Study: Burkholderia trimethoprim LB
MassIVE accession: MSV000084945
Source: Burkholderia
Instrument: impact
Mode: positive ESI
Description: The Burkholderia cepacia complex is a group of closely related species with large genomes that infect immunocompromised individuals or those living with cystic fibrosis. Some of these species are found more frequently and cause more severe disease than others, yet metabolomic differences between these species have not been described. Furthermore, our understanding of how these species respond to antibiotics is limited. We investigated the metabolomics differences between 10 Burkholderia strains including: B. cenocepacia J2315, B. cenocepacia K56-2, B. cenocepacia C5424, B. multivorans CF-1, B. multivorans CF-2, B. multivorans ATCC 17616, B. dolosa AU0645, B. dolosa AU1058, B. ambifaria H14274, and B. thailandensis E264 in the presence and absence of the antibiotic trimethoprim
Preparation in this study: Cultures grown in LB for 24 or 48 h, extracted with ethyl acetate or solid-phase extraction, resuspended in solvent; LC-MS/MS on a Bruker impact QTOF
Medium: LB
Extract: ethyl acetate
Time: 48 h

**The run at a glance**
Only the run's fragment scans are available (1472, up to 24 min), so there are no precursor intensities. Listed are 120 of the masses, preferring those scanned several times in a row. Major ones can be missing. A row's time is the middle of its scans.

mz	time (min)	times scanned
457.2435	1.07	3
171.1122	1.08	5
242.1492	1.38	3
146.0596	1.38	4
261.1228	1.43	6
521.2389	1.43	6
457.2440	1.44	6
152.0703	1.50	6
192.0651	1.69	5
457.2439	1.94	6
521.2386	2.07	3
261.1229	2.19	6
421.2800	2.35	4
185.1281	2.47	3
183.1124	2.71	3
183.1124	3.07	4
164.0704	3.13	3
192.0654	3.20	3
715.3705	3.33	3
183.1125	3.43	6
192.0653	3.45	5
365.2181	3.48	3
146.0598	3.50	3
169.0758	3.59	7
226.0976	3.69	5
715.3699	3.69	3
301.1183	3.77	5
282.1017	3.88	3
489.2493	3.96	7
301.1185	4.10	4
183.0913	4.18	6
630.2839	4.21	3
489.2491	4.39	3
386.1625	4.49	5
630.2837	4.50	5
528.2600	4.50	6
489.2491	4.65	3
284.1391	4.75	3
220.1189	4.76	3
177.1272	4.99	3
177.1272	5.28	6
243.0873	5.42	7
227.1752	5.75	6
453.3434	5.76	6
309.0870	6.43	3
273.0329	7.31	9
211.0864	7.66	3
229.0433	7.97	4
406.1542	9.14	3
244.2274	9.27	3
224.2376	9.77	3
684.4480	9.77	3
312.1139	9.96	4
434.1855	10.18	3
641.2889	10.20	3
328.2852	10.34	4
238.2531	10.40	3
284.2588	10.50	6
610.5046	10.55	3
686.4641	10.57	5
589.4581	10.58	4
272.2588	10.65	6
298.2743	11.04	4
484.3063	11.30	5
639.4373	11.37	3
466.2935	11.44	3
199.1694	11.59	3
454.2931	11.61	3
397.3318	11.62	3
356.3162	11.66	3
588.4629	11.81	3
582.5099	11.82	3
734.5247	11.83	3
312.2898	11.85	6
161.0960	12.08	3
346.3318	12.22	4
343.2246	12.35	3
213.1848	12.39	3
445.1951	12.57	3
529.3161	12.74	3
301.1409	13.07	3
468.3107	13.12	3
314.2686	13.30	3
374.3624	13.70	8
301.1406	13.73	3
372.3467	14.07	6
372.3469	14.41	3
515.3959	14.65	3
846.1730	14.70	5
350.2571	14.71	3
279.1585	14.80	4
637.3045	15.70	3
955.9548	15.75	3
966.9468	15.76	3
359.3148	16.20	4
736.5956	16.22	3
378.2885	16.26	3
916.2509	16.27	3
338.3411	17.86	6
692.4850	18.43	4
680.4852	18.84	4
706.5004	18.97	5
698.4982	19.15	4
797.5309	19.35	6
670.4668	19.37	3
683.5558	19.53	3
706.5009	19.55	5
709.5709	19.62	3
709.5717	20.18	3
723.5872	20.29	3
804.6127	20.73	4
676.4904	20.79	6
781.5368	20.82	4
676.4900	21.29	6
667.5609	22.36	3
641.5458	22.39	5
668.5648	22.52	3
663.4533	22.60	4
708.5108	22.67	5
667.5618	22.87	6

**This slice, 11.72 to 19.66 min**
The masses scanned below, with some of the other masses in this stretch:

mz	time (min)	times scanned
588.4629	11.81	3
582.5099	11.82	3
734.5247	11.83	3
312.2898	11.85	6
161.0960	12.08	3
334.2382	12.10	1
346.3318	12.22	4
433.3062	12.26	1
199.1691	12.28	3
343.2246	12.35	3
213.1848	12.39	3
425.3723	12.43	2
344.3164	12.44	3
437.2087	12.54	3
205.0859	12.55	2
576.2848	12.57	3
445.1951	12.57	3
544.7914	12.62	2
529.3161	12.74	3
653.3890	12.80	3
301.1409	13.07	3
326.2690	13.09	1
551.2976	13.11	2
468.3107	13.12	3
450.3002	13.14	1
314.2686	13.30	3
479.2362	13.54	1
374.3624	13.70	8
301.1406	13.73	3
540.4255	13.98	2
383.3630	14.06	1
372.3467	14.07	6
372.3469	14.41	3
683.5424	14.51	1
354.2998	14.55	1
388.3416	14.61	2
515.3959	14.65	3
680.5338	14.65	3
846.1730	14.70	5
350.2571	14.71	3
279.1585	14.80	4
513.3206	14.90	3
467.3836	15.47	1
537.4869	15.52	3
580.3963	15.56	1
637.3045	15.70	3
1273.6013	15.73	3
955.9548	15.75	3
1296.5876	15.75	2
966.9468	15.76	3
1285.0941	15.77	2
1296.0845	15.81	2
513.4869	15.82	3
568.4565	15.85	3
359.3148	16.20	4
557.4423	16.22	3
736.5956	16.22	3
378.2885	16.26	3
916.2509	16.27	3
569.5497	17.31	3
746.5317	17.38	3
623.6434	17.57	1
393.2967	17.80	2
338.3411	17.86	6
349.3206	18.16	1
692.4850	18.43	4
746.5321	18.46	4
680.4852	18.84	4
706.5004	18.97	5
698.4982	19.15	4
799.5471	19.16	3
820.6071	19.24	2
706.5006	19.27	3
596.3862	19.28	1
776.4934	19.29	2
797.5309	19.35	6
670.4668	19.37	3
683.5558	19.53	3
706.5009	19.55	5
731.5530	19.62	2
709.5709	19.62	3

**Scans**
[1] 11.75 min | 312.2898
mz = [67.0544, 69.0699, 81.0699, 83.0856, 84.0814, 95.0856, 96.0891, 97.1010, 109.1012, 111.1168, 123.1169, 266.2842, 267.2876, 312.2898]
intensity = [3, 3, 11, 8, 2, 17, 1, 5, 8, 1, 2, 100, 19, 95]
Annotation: The ion is C19H38NO2+. (p = 1.00).
Fragment ions:
312.2898 C19H38NO2+ precursor
266.2842 C18H36N+ loss of CH2O2
109.1012 C8H13+
97.1010 C7H13+
95.0856 C7H11+
83.0856 C6H11+
81.0699 C6H9+

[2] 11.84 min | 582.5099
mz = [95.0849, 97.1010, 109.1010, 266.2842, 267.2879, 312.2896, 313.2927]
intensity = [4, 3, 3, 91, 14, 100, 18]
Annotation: The ion is C35H68NO5+. (p = 0.94).
Fragment ions:
312.2896 C19H38NO2+
266.2842 C18H36N+
95.0849 C7H11+

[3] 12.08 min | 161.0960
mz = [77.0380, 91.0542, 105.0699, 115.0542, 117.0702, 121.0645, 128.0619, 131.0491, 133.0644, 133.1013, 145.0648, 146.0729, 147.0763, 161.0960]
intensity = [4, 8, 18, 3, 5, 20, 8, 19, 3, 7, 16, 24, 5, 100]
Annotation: The ion is C11H13O+. (p = 1.00).
Fragment ions:
161.0960 C11H13O+ precursor
146.0729 C10H10O+•
145.0648 C10H9O+ loss of CH4
133.1013 C10H13+ loss of CO
133.0644 C9H9O+ loss of C2H4
131.0491 C9H7O+ loss of C2H6
128.0619 C10H8+•
121.0645 C8H9O+ loss of C3H4
117.0702 C9H9+ loss of C2H4O
115.0542 C9H7+ loss of C2H6O
105.0699 C8H9+ loss of C3H4O
91.0542 C7H7+ loss of C4H6O
77.0380 C6H5+ loss of C5H8O

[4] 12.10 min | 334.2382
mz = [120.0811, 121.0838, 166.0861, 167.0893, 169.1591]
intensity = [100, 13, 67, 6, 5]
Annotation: Ion C20H32NO3+, likely [M+H]+ of C20H31NO3; structure open. (p = 0.88).
Candidates for C20H31NO3 [M+H]+, with the chance of each:
3-phenyl-2-(undecanoylamino)propanoic acid, CCCCCCCCCCC(=O)NC(Cc1ccccc1)C(=O)O (in silico) 10%
none of these 90%
Fragment ions:
169.1591 C11H21O+
166.0861 C9H12NO2+
120.0811 C8H10N+

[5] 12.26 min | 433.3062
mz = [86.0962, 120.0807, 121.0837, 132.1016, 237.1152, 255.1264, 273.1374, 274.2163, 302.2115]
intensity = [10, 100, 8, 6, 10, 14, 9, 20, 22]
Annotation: Ion C25H41N2O4+, likely [M+H]+ of C25H40N2O4; structure open. (p = 0.96). Likely class: Carboxylic acids and derivatives.
Candidates for C25H40N2O4 [M+H]+, with the chance of each:
CCCCCCCCCC(=O)NC(C(=O)NC(Cc1ccccc1)C(=O)O)C(C)CC (in silico) 11%
CCCCCCCCCC(=O)NC(CC(C)C)C(=O)NC(Cc1ccccc1)C(=O)O (in silico) 7%
CCCCCCCCCC(=O)NC(Cc1ccccc1)C(=O)NC(CC(C)C)C(=O)O (in silico) 3%
none of these 79%
Fragment ions:
302.2115 C19H28NO2+
274.2163 C18H28NO+
132.1016 C6H14NO2+
120.0807 C8H10N+
86.0962 C5H12N+

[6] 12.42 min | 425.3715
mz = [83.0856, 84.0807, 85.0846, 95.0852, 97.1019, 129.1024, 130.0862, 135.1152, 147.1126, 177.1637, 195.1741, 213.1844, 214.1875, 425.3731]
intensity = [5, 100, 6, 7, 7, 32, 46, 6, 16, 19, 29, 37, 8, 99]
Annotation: Ion C25H49N2O3+, likely [M+H]+ of C25H48N2O3; structure open. (p = 0.94). Likely class: Carboxylic acids and derivatives.
Fragment ions:
425.3731 C25H49N2O3+ precursor
213.1844 C13H25O2+
195.1741 C13H23O+
177.1637 C13H21+
147.1126 C6H15N2O2+
130.0862 C6H12NO2+
129.1024 C6H13N2O+
97.1019 C7H13+
95.0852 C7H11+
84.0807 C5H10N+
83.0856 C6H11+

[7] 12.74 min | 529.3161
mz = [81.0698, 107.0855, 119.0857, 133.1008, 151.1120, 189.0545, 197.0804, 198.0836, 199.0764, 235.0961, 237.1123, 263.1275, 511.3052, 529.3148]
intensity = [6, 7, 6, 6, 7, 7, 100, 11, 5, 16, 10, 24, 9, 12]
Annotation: The ion is C31H45O7+. (p = 0.91).
Fragment ions:
529.3148 C31H45O7+ precursor
511.3052 C31H43O6+ loss of H2O
263.1275 C15H19O4+
237.1123 C13H17O4+
235.0961 C13H15O4+
199.0764 C13H11O2+
197.0804 C10H13O4+
189.0545 C11H9O3+
151.1120 C10H15O+
133.1008 C10H13+
119.0857 C9H11+
107.0855 C8H11+
81.0698 C6H9+

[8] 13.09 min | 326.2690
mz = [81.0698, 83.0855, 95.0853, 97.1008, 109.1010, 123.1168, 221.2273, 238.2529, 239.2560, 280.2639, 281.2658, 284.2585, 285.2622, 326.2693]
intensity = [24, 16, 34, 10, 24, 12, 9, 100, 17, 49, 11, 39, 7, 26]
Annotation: Ion C19H36NO3+, likely [M+H]+ of C19H35NO3; structure open. (p = 0.91).
Candidates for C19H35NO3 [M+H]+, with the chance of each:
CCCCCCC=CCCCCCCCC(NC(C)=O)C(=O)O (in silico) 12%
none of these 88%
Fragment ions:
326.2693 C19H36NO3+ precursor
284.2585 C17H34NO2+ loss of C2H2O
280.2639 C18H34NO+ loss of CH2O2
238.2529 C16H32N+ loss of C3H4O3
221.2273 C16H29+
123.1168 C9H15+
109.1010 C8H13+
97.1008 C7H13+
95.0853 C7H11+
83.0855 C6H11+
81.0698 C6H9+

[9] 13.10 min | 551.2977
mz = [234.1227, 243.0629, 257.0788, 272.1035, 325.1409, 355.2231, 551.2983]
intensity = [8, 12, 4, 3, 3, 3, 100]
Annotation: The ion is C31H44NaO7+. (p = 0.94).
Fragment ions:
551.2983 C31H44NaO7+ precursor
355.2231 C21H32NaO3+
243.0629 C12H12NaO4+

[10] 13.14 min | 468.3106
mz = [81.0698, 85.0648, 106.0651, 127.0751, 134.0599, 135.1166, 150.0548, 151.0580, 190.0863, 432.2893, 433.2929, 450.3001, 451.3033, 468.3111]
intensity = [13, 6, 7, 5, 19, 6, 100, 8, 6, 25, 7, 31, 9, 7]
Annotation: Ion C29H42NO4+, likely [M+H]+ of C29H41NO4; structure open. (p = 0.91).
Candidates for C29H41NO4 [M+H]+, with the chance of each:
Xanthomonic acid, CC(=CCCC(C)=CCc1cc(C(=O)O)ccc1N)CCC=C(C)CCC=C(C)CCC(=O)O 48%
none of these 52%
Fragment ions:
468.3111 C29H42NO4+ precursor
450.3001 C29H40NO3+ loss of H2O
432.2893 C29H38NO2+ loss of 2 H2O
190.0863 C11H12NO2+
150.0548 C8H8NO2+
135.1166 C10H15+
134.0599 C8H8NO+
127.0751 C7H11O2+
106.0651 C7H8N+
85.0648 C5H9O+
81.0698 C6H9+

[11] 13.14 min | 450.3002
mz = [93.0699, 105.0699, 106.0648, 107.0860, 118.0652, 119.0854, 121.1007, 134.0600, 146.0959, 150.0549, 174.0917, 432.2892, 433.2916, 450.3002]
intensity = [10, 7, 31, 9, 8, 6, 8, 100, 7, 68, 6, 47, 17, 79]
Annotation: Appears at about the same time as scan 10, and the two masses fit one molecule, C29H41NO4, as [M+H]+ there and [M+H-H2O]+ here. That would make the ion C29H40NO3+.
Fragment ions:
450.3002 C29H40NO3+ precursor
432.2892 C29H38NO2+ loss of H2O
174.0917 C11H12NO+
150.0549 C8H8NO2+
146.0959 C10H12N+
134.0600 C8H8NO+
121.1007 C9H13+
119.0854 C9H11+
118.0652 C8H8N+
107.0860 C8H11+
106.0648 C7H8N+
105.0699 C8H9+
93.0699 C7H9+

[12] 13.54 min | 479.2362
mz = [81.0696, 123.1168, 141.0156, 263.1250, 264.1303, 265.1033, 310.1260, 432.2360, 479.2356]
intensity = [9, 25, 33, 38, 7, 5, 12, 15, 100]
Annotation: Ion C22H36N2NaO8+, likely [M+Na]+ of C22H36N2O8; structure open. (p = 0.93).
Fragment ions:
479.2356 C22H36N2NaO8+ precursor
141.0156 C4H6NaO4+
123.1168 C9H15+
81.0696 C6H9+

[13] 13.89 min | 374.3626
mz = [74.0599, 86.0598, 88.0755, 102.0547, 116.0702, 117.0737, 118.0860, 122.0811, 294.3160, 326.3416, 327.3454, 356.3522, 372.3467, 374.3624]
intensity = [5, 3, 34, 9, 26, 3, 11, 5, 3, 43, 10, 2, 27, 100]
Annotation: The ion is C22H48NO3+. (p = 0.93).
Fragment ions:
374.3624 C22H48NO3+ precursor
356.3522 C22H46NO2+ loss of H2O
326.3416 C21H44NO+ loss of CH4O2
294.3160 C20H40N+
122.0811 C4H12NO3+
118.0860 C5H12NO2+
116.0702 C5H10NO2+
102.0547 C4H8NO2+
88.0755 C4H10NO+
86.0598 C4H8NO+
74.0599 C3H8NO+

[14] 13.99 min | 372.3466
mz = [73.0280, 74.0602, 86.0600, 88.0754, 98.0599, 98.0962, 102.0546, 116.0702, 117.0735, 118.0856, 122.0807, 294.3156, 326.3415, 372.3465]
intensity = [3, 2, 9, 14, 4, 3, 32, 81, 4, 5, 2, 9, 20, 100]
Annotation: Ion C22H46NO3+, likely [M+H]+ of C22H45NO3; structure open. (p = 0.96).
Candidates for C22H45NO3 [M+H]+, with the chance of each:
CCCCCCCCCCCCCCCCCCNC(C(=O)O)C(C)O 37%
CCCCCCCCCCCCCCCCCC[N+](C)([O-])CCC(=O)O (in silico) 3%
none of these 60%
Fragment ions:
372.3465 C22H46NO3+ precursor
326.3415 C21H44NO+ loss of CH2O2
294.3156 C20H40N+ loss of C2H6O3
118.0856 C5H12NO2+
116.0702 C5H10NO2+
102.0546 C4H8NO2+
98.0599 C5H8NO+
88.0754 C4H10NO+
86.0600 C4H8NO+

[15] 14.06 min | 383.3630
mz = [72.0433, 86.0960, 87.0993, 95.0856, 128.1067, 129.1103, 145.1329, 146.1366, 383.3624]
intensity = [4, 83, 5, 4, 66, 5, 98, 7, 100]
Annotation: Ion C23H47N2O2+, likely [M+H]+ of C23H46N2O2; structure open. (p = 0.99).
Candidates for C23H46N2O2 [M+H]+, with the chance of each:
CCCCCCCCCCCCCCCC(=O)NCCCCCNC(C)=O (in silico) 19%
none of these 81%
Fragment ions:
383.3624 C23H47N2O2+ precursor
145.1329 C7H17N2O+
128.1067 C7H14NO+
86.0960 C5H12N+

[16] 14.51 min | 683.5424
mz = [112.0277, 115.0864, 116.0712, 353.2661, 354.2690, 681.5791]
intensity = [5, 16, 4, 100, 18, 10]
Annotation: The ion is C38H76NaO8+. (p = 0.91)

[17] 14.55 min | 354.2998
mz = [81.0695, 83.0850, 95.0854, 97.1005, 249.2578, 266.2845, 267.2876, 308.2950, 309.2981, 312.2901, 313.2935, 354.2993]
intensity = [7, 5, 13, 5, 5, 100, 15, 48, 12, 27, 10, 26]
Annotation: Ion C21H40NO3+, likely [M+H]+ of C21H39NO3; structure open. (p = 0.93).
Candidates for C21H39NO3 [M+H]+, with the chance of each:
CCCCCCCCC=CCCCCCCCC(NC(C)=O)C(=O)O (in silico) 16%
none of these 84%
Fragment ions:
354.2993 C21H40NO3+ precursor
312.2901 C19H38NO2+ loss of C2H2O
308.2950 C20H38NO+ loss of CH2O2
266.2845 C18H36N+ loss of C3H4O3
249.2578 C18H33+
97.1005 C7H13+
95.0854 C7H11+
83.0850 C6H11+
81.0695 C6H9+

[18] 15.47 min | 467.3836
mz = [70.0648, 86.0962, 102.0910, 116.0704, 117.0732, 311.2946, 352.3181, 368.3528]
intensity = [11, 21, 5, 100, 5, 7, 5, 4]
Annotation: Ion C27H51N2O4+, likely [M+H]+ of C27H50N2O4; structure open. (p = 0.98).
Fragment ions:
368.3528 C23H46NO2+ loss of C4H5NO2
311.2946 C20H39O2+
116.0704 C5H10NO2+
102.0910 C5H12NO+
86.0962 C5H12N+
70.0648 C4H8N+

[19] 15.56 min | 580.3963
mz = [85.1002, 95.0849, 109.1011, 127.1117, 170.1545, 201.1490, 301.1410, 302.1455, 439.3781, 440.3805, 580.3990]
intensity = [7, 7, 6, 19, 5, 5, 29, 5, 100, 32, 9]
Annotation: phosphatidylethanolamine; PE 24:0; C29H58NO8P; [M+H]+. Sum composition; the individual chains are not resolved.
Fragment ions:
580.3990 C29H59NO8P+ precursor
439.3781 C27H51O4+
201.1490 C11H21O3+
170.1545 C10H20NO+
127.1117 C8H15O+
109.1011 C8H13+
95.0849 C7H11+
85.1002 C6H13+

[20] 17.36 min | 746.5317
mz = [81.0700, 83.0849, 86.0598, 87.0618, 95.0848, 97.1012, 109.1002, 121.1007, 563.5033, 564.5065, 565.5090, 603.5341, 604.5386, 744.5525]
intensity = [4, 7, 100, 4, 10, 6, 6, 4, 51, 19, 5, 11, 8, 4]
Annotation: Small ions: 97.1012 C7H13+, 86.0598 C4H8NO+, 83.0849 C6H11+. Candidate ion formulas, none certain: C40H77NO9P+ 0.44.

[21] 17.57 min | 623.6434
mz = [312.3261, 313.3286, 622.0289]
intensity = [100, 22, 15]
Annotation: Best ion formula, uncertain: C40H83N2O2+. (p = 0.79).
Fragment ions:
312.3261 C20H42NO+

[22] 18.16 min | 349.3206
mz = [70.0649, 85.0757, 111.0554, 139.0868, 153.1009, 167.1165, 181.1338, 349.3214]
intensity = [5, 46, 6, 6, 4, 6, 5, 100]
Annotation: Best ion formula, uncertain: C22H41N2O+. (p = 0.84).
Fragment ions:
349.3214 C22H41N2O+ precursor
181.1338 C10H17N2O+
167.1165 C9H15N2O+
139.0868 C7H11N2O+
111.0554 C5H7N2O+
85.0757 C4H9N2+
70.0649 C4H8N+

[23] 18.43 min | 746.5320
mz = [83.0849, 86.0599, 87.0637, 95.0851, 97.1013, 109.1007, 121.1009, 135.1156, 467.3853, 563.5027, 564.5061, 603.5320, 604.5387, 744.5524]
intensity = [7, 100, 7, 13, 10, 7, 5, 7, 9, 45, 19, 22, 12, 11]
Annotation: Small ions: 121.1009 C9H13+, 109.1007 C8H13+, 97.1013 C7H13+, 95.0851 C7H11+, 86.0599 C4H8NO+, 83.0849 C6H11+. Candidate ion formulas, none certain: C40H77NO9P+ 0.39.

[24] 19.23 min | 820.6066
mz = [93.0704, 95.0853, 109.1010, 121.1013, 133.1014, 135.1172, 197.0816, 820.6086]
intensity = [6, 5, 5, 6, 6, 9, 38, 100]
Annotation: Small ions: 135.1172 C10H15+, 133.1014 C10H13+, 121.1013 C9H13+, 109.1010 C8H13+, 95.0853 C7H11+, 93.0704 C7H9+.

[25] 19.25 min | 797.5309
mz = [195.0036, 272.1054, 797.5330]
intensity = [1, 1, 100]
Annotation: Best ion formula, uncertain: C42H79NaO10P+.
Fragment ions:
797.5330 C42H79NaO10P+ precursor
272.1054 C16H16O4+•
195.0036 C3H9NaO6P+

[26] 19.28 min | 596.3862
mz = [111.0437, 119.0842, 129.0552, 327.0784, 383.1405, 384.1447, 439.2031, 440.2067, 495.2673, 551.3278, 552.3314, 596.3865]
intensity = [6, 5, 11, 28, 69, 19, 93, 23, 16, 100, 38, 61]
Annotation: Precursor loses C2H7N to 551.3278. Small ions: 129.0552 C6H9O3+.

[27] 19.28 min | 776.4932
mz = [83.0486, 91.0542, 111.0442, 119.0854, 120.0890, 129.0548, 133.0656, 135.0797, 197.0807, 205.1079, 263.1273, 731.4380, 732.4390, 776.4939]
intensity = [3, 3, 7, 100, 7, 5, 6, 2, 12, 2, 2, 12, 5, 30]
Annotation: Precursor loses C2H7N to 731.4380. Small ions: 119.0854 C9H11+.

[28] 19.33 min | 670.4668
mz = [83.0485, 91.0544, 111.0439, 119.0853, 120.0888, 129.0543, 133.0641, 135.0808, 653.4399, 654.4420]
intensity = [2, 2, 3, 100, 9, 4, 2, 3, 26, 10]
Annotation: Best ion formula, uncertain: C40H64NO7+. (p = 0.77).
Fragment ions:
653.4399 C40H61O7+ loss of NH3
119.0853 C9H11+

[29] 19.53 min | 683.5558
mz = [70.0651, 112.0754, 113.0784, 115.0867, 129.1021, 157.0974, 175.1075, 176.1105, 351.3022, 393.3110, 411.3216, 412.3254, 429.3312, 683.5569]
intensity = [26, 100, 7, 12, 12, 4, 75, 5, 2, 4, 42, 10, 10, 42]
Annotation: Ion C39H75N2O7+, likely [M+H]+ of C39H74N2O7; structure open. (p = 0.80).
Fragment ions:
683.5569 C39H75N2O7+ precursor
429.3312 C23H45N2O5+
411.3216 C23H43N2O4+
393.3110 C23H41N2O3+
175.1075 C7H15N2O3+
129.1021 C6H13N2O+
115.0867 C5H11N2O+
112.0754 C6H10NO+
70.0651 C4H8N+

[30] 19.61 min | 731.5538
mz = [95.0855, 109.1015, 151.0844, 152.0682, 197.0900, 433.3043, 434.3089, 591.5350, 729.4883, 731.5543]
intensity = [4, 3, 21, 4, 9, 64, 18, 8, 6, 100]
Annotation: Best ion formula, uncertain: C41H76N2NaO7+. (p = 0.60).
Fragment ions:
731.5543 C41H76N2NaO7+ precursor
197.0900 C7H14N2NaO3+
152.0682 C6H11NNaO2+
151.0844 C6H12N2NaO+
109.1015 C8H13+
95.0855 C7H11+

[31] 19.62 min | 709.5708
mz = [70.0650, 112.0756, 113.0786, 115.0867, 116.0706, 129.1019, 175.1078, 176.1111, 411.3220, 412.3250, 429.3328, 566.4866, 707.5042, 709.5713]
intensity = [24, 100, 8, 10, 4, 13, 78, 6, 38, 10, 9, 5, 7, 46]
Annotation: Small ions: 115.0867 C5H11N2O+, 70.0650 C4H8N+.

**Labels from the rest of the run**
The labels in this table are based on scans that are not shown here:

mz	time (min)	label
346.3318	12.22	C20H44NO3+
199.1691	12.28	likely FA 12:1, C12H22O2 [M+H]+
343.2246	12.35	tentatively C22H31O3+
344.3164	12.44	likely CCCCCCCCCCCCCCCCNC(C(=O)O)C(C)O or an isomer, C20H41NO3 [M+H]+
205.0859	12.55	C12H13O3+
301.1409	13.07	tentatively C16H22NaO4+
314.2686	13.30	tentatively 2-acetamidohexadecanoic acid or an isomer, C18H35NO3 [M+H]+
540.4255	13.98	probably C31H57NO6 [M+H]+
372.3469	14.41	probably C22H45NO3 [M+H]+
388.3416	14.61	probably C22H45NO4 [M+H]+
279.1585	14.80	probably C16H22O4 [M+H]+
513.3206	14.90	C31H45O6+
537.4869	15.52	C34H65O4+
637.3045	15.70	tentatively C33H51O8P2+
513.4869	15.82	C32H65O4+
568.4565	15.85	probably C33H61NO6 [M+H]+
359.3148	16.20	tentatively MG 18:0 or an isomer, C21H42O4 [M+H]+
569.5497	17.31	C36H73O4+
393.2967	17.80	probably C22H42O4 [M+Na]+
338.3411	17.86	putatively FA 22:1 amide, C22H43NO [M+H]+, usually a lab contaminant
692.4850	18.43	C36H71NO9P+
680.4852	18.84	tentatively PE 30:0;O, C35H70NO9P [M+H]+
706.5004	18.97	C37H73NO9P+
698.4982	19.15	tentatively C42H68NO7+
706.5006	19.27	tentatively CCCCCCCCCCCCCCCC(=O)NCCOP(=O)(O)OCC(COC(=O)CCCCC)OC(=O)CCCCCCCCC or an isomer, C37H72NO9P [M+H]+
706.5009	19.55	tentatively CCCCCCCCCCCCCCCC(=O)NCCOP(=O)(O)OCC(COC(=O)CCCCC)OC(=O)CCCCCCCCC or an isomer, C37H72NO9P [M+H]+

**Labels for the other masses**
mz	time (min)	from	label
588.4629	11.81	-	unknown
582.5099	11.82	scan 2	C35H68NO5+
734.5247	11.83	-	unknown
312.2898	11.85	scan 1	C19H38NO2+
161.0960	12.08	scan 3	C11H13O+
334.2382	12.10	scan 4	probably C20H31NO3 [M+H]+
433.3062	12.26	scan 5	probably C25H40N2O4 [M+H]+
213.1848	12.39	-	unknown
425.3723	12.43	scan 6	probably C25H48N2O3 [M+H]+
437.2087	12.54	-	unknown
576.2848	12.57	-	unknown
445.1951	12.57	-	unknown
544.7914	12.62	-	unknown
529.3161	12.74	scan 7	C31H45O7+
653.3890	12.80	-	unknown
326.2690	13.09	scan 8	probably C19H35NO3 [M+H]+
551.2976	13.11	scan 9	C31H44NaO7+
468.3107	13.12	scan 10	probably C29H41NO4 [M+H]+
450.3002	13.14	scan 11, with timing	probably [M+H-H2O]+ of the molecule that gives 468.3107 (C29H41NO4)
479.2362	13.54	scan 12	probably C22H36N2O8 [M+Na]+
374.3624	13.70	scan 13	C22H48NO3+
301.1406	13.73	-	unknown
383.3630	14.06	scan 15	probably C23H46N2O2 [M+H]+
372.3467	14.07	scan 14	probably C22H45NO3 [M+H]+
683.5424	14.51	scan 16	C38H76NaO8+
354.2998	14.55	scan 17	probably C21H39NO3 [M+H]+
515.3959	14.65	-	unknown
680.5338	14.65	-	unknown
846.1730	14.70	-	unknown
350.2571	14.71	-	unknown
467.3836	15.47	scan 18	probably C27H50N2O4 [M+H]+
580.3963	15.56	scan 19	PE 24:0, C29H58NO8P [M+H]+
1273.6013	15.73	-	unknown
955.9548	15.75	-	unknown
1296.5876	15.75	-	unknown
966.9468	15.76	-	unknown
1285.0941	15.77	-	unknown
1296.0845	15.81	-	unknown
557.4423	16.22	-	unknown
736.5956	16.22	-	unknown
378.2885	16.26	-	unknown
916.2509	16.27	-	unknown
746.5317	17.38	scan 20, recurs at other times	unknown (perhaps background, or a peak's tail)
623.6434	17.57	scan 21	tentatively C40H83N2O2+
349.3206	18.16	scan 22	tentatively C22H41N2O+
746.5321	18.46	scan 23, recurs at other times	unknown (perhaps background, or a peak's tail)
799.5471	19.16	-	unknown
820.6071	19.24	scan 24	unknown
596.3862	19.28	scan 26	unknown
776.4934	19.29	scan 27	unknown
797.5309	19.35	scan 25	tentatively C42H79NaO10P+
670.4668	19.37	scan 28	tentatively C40H64NO7+
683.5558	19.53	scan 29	probably C39H74N2O7 [M+H]+
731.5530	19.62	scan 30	tentatively C41H76N2NaO7+
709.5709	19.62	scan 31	unknown

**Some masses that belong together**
- At 13.12 min, 2 masses probably come from one molecule, C29H41NO4: 468.3107 [M+H]+ and 450.3002 [M+H-H2O]+.